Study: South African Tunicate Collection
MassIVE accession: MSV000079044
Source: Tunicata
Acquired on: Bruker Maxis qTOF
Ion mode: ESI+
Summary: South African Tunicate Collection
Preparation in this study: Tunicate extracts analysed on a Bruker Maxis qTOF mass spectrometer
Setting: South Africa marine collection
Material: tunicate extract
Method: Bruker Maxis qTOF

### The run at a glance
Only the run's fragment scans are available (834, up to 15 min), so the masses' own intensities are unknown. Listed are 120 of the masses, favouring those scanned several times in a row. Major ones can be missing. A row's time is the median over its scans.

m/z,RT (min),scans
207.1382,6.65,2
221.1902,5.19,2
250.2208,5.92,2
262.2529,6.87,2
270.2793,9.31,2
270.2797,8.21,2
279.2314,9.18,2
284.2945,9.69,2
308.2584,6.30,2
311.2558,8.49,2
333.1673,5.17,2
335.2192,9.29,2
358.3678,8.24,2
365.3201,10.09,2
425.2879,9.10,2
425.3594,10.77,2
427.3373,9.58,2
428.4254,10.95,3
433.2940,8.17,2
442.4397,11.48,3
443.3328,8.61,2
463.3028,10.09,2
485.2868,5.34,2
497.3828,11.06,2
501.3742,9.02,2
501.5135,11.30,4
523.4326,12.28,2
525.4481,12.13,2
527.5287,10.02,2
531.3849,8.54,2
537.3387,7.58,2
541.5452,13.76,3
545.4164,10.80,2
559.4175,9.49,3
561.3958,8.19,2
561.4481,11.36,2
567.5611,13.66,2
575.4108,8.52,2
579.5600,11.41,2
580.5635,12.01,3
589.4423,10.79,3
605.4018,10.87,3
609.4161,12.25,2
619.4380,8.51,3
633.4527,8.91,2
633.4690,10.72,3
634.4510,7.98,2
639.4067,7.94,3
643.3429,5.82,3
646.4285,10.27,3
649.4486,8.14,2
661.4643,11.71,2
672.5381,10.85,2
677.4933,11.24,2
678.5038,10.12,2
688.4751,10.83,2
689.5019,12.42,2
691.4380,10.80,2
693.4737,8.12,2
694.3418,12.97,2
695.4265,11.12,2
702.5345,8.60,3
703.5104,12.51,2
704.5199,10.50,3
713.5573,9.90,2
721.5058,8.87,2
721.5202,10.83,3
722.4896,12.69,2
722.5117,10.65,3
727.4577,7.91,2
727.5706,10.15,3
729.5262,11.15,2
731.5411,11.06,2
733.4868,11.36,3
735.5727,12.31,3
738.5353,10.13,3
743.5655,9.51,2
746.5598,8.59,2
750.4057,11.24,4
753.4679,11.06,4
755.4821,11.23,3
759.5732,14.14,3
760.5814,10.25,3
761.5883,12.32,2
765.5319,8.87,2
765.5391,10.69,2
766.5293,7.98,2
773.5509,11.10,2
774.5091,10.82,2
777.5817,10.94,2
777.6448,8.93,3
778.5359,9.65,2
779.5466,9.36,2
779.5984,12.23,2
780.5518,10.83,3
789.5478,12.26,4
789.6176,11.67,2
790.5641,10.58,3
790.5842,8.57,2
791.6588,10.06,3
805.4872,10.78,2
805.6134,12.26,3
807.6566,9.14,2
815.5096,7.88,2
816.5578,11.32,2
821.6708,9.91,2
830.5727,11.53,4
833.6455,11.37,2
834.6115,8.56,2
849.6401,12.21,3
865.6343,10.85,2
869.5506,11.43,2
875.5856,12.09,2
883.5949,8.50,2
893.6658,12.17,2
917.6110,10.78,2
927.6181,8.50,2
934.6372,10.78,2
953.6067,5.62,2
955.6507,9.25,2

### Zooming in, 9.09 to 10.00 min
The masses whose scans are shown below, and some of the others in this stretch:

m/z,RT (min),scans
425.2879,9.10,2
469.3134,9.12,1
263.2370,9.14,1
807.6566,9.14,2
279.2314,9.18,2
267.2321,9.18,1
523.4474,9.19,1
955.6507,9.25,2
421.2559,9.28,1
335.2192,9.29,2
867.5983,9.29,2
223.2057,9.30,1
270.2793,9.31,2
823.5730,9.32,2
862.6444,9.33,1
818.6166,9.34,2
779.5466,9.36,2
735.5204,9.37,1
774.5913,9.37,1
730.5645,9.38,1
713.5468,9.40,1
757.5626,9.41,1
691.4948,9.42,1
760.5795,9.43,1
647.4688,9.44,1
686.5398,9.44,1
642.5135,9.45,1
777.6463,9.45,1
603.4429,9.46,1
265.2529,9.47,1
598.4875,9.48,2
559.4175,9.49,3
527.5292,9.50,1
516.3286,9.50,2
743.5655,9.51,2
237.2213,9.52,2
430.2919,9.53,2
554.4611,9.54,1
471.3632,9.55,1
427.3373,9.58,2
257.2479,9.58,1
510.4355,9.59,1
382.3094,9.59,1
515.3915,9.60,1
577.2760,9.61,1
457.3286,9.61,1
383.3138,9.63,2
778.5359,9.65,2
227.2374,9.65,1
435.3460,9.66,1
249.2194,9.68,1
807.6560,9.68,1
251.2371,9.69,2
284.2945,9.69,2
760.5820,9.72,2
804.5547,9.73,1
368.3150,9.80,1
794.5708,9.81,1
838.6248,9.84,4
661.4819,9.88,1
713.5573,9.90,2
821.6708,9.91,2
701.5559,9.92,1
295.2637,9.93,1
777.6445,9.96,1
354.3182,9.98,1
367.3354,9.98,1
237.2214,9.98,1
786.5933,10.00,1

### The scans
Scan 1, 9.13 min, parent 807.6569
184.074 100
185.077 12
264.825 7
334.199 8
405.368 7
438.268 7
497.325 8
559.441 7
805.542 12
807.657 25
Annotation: Ion formula probably C44H92N2O8P+.
Peaks:
- 497.325 C24H50O8P+
- 807.657 precursor

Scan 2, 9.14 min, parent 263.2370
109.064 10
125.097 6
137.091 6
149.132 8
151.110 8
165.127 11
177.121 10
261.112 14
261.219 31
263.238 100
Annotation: Ion formula probably C18H31O+.

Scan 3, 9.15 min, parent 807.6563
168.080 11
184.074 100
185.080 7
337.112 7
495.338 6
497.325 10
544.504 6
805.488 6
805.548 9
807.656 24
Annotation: Likely the lipid PC 36:0 (C44H88NO8P, [M+NH4]+).
Peaks:
- 497.325 C24H50O8P+
- 807.656 precursor

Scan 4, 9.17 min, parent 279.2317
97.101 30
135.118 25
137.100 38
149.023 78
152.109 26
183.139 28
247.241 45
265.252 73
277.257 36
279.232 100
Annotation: Ion formula probably C18H31O2+. Much of the strong signal is not assigned to this ion.

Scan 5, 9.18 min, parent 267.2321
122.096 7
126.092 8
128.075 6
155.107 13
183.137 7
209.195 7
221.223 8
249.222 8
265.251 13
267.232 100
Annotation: Ion formula C17H31O2+; adduct and structure open.

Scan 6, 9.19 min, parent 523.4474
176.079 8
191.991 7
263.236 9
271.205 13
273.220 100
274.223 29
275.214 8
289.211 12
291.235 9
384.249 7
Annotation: Tentative formulas, best first: C31H59N2O4+ 0.45.

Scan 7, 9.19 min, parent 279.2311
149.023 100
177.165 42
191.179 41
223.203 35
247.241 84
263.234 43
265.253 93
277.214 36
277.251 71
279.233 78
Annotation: Ion formula probably C18H31O2+. Much of the strong signal is not assigned to this ion.

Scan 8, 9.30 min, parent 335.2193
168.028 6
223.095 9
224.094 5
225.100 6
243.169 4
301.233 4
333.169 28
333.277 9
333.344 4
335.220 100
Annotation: Ion formula probably C18H32NaO4+. Another ion of the same compound would help confirm this.

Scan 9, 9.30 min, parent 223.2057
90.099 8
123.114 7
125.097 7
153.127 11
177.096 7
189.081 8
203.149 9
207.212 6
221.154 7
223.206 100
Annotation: Ion formula C15H27O+; adduct and structure open.

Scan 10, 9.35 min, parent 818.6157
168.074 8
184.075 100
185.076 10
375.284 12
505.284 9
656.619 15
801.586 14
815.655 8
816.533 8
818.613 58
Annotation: Unknown.

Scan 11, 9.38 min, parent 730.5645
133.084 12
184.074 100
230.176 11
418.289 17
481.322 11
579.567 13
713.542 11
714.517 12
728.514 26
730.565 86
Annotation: Neutral losses: NH3 to 713.542.

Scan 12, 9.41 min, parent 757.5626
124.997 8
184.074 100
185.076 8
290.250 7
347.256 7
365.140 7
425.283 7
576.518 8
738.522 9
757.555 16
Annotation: Tentatively the lipid SM 40:7;O2 (C45H79N2O6P, [M+H-H2O]+).
Peaks:
- 290.250 C19H32NO+
- 576.518 C40H66NO+

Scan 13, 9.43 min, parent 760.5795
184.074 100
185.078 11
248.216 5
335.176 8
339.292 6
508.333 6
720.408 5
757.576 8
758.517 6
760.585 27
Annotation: Likely formula C42H82NO8P ([M+H]+, ion C42H83NO8P+). Class: Glycerophospholipids.
Peaks:
- 335.176 C19H28O3P+
- 339.292 C21H39O3+
- 760.585 precursor

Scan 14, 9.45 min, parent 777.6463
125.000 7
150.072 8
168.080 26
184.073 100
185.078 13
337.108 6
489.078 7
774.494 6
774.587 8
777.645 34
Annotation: Tentatively the lipid PC O-35:1 (C43H86NO7P, [M+NH4]+).

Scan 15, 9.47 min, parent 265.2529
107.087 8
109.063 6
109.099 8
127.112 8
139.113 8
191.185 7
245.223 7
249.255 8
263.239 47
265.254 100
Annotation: Ion formula probably C18H33O+.

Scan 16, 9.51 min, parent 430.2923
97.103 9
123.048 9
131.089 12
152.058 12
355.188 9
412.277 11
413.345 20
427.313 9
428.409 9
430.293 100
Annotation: Ion formula probably C24H41NNaO4+. Another ion of the same compound would help confirm this.

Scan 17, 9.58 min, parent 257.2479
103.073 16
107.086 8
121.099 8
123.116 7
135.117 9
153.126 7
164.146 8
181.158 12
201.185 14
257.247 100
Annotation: Likely formula C16H32O2 ([M+H]+, ion C16H33O2+).

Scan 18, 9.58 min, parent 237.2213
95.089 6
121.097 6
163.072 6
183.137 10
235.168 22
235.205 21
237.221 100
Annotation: Ion formula probably C16H29O+. A better scan would help confirm this.

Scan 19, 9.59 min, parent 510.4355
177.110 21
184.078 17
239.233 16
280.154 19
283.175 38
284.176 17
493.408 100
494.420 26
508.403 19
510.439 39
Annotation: Neutral losses: NH3 to 493.408.

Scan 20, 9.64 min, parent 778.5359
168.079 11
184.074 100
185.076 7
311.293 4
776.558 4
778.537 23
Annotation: [M+H]+ of PC 36:6, C44H76NO8P (rule-based lipid annotation). Only the total of carbons and double bonds is known.
Peaks:
- 168.079 C5H15NO3P+
- 311.293 C20H39O2+
- 778.537 precursor

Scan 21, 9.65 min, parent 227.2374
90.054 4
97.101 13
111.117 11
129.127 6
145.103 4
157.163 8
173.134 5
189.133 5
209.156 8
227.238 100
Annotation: Likely formula C15H30O ([M+H]+, ion C15H31O+).

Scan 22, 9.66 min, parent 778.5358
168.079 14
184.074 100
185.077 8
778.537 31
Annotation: Fragments are those of a phosphatidylcholine. Mass fits PC 36:6, C44H76NO8P, as [M+H]+.
Peaks:
- 168.079 C5H15NO3P+
- 778.537 precursor

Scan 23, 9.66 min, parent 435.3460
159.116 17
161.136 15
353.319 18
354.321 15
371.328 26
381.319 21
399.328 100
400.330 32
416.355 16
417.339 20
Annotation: Ion formula C27H47O4+; adduct and structure open. Class: Steroids and steroid derivatives.
Peaks:
- 159.116 C12H15+
- 353.319 C26H41+
- 371.328 C26H43O+ (loss of CH2O2 + H2O)
- 381.319 C27H41O+ (loss of 3 H2O)
- 399.328 C27H43O2+ (loss of 2 H2O)
- 417.339 C27H45O3+ (loss of H2O)

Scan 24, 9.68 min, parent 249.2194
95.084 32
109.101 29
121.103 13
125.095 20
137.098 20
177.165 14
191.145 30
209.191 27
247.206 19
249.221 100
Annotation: Elutes with scan 21, and the two masses fit one molecule, C15H30O, as [M+H]+ there and [M+Na]+ here. So this ion is probably C15H30NaO+.

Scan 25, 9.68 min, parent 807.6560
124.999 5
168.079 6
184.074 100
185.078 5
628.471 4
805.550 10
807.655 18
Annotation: Ion formula probably C44H92N2O8P+.
Peaks:
- 168.079 C5H15NO3P+
- 807.655 precursor

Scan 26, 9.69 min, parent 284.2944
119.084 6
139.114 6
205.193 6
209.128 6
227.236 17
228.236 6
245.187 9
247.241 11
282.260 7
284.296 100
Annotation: Ion formula probably C18H38NO+.

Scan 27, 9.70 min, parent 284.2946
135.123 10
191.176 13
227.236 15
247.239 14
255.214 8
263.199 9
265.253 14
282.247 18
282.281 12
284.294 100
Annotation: Ion formula C18H38NO+; adduct and structure open.

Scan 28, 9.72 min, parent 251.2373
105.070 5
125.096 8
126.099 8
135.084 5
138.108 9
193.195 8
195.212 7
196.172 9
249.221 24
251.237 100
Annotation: Ion formula probably C17H31O+.

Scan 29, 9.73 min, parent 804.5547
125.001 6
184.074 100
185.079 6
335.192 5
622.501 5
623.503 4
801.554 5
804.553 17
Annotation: Likely formula C46H78NO8P ([M+H]+, ion C46H79NO8P+).
Peaks:
- 125.001 C2H6O4P+
- 804.553 precursor

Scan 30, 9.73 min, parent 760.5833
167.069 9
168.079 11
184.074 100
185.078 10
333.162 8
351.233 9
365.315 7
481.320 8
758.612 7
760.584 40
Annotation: [M+H]+ of PC 34:1, C42H82NO8P (rule-based lipid annotation).
Peaks:
- 168.079 C5H15NO3P+
- 351.233 C24H31O2+
- 760.584 precursor

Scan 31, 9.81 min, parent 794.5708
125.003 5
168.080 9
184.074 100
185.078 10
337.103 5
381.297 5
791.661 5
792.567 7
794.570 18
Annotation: Ion formula C45H81NO8P+; adduct and structure open.
Peaks:
- 168.080 C5H15NO3P+
- 794.570 precursor

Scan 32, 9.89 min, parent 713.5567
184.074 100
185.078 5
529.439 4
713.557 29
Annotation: Ion formula probably C40H78N2O6P+.
Peaks:
- 529.439 C31H62O4P+
- 713.557 precursor

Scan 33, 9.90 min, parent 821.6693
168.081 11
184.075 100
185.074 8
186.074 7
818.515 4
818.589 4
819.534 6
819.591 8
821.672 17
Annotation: Tentatively the lipid PC 37:0 (C45H90NO8P, [M+NH4]+).
Peaks:
- 168.081 C12H10N+
- 821.672 precursor

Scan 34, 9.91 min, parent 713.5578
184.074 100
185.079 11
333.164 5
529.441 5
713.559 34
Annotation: Ion formula probably C40H78N2O6P+.
Peaks:
- 529.441 C31H62O4P+
- 713.559 precursor

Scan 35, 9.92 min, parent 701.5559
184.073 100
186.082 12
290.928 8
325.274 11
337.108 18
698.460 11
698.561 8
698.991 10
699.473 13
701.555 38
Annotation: SM 34:2;O2, C39H77N2O6P, [M+H]+; sphingomyelin by its class-specific fragments. Only the total of carbons and double bonds is known.
Peaks:
- 325.274 C20H37O3+
- 701.555 precursor

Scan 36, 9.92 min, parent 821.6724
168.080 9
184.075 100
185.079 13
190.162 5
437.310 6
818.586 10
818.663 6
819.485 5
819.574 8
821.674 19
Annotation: Likely the lipid PC 37:0 (C45H90NO8P, [M+NH4]+).
Peaks:
- 168.080 C5H15NO3P+
- 821.674 precursor

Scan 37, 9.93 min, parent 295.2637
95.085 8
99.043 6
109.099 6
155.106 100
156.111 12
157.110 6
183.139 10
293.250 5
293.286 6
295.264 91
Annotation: Likely formula C19H34O2 ([M+H]+, ion C19H35O2+). A better scan would help confirm this.
Peaks:
- 95.085 C7H11+
- 99.043 C5H7O2+
- 155.106 C9H15O2+
- 183.139 C11H19O2+
- 295.264 precursor

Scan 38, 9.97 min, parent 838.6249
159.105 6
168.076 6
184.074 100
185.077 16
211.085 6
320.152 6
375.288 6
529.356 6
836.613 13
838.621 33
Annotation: Ion formula probably C48H89NO8P+.
Peaks:
- 320.152 C17H22NO5+
- 375.288 C24H39O3+

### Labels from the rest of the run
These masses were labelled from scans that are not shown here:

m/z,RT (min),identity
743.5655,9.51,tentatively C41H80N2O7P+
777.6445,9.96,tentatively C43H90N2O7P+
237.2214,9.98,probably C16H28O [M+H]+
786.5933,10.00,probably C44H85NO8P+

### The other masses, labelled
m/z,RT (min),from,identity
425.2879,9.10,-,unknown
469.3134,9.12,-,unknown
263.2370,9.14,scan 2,tentatively C18H31O+
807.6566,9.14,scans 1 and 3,"likely PC 36:0, C44H88NO8P [M+NH4]+"
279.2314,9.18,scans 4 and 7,tentatively C18H31O2+ (the spectrum may be mixed)
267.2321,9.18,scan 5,probably C17H31O2+
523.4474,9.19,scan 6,unknown
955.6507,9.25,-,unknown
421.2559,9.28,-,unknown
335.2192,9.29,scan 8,tentatively C18H32NaO4+
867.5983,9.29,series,"likely an ethoxylated polymer, one of a series with steps of C2H4O"
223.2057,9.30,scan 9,probably C15H27O+
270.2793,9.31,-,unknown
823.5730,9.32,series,"likely an ethoxylated polymer, one of a series with steps of C2H4O"
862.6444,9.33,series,"likely an ethoxylated polymer, one of a series with steps of C2H4O"
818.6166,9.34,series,"likely an ethoxylated polymer, one of a series with steps of C2H4O"
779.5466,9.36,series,"likely an ethoxylated polymer, one of a series with steps of C2H4O"
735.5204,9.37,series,"likely an ethoxylated polymer, one of a series with steps of C2H4O"
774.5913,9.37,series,"likely an ethoxylated polymer, one of a series with steps of C2H4O"
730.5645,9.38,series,"likely an ethoxylated polymer, one of a series with steps of C2H4O"
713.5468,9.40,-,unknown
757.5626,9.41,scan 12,"tentatively SM 40:7;O2, C45H79N2O6P [M+H-H2O]+"
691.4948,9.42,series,"likely an ethoxylated polymer, one of a series with steps of C2H4O"
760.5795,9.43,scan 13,probably C42H82NO8P [M+H]+
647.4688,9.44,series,"likely an ethoxylated polymer, one of a series with steps of C2H4O"
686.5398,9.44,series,"likely an ethoxylated polymer, one of a series with steps of C2H4O"
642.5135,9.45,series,"likely an ethoxylated polymer, one of a series with steps of C2H4O"
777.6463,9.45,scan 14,"tentatively PC O-35:1, C43H86NO7P [M+NH4]+"
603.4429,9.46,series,"likely an ethoxylated polymer, one of a series with steps of C2H4O"
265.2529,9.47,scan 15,tentatively C18H33O+
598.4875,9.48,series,"likely an ethoxylated polymer, one of a series with steps of C2H4O"
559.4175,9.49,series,"likely an ethoxylated polymer, one of a series with steps of C2H4O"
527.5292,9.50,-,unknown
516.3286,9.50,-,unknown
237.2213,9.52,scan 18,tentatively C16H29O+
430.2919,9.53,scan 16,tentatively C24H41NNaO4+
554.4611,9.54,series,"likely an ethoxylated polymer, one of a series with steps of C2H4O"
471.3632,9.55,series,"likely an ethoxylated polymer, one of a series with steps of C2H4O"
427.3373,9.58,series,"likely an ethoxylated polymer, one of a series with steps of C2H4O"
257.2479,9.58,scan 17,probably C16H32O2 [M+H]+
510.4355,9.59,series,"likely an ethoxylated polymer, one of a series with steps of C2H4O"
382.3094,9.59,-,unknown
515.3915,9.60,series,"likely an ethoxylated polymer, one of a series with steps of C2H4O"
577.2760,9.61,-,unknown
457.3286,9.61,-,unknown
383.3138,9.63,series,"likely an ethoxylated polymer, one of a series with steps of C2H4O"
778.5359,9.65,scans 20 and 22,"PC 36:6, C44H76NO8P [M+H]+"
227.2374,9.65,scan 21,probably C15H30O [M+H]+
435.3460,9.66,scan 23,C27H47O4+
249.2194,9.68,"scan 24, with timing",probably [M+Na]+ of the molecule that gives 227.2374 (C15H30O)
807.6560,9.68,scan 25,tentatively C44H92N2O8P+
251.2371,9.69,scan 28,tentatively C17H31O+
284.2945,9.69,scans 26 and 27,tentatively C18H38NO+
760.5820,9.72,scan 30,"PC 34:1, C42H82NO8P [M+H]+"
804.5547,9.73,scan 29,probably C46H78NO8P [M+H]+
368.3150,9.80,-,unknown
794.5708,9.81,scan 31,C45H81NO8P+
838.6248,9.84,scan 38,tentatively C48H89NO8P+
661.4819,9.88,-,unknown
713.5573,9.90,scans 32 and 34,tentatively C40H78N2O6P+
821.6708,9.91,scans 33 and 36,"likely PC 37:0, C45H90NO8P [M+NH4]+"
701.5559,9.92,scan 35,"SM 34:2;O2, C39H77N2O6P [M+H]+"
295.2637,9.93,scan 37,probably C19H34O2 [M+H]+
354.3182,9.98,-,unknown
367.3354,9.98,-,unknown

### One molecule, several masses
- At 9.65 min, 2 masses probably come from one molecule, C15H30O: 227.2374 [M+H]+ and 249.2194 [M+Na]+.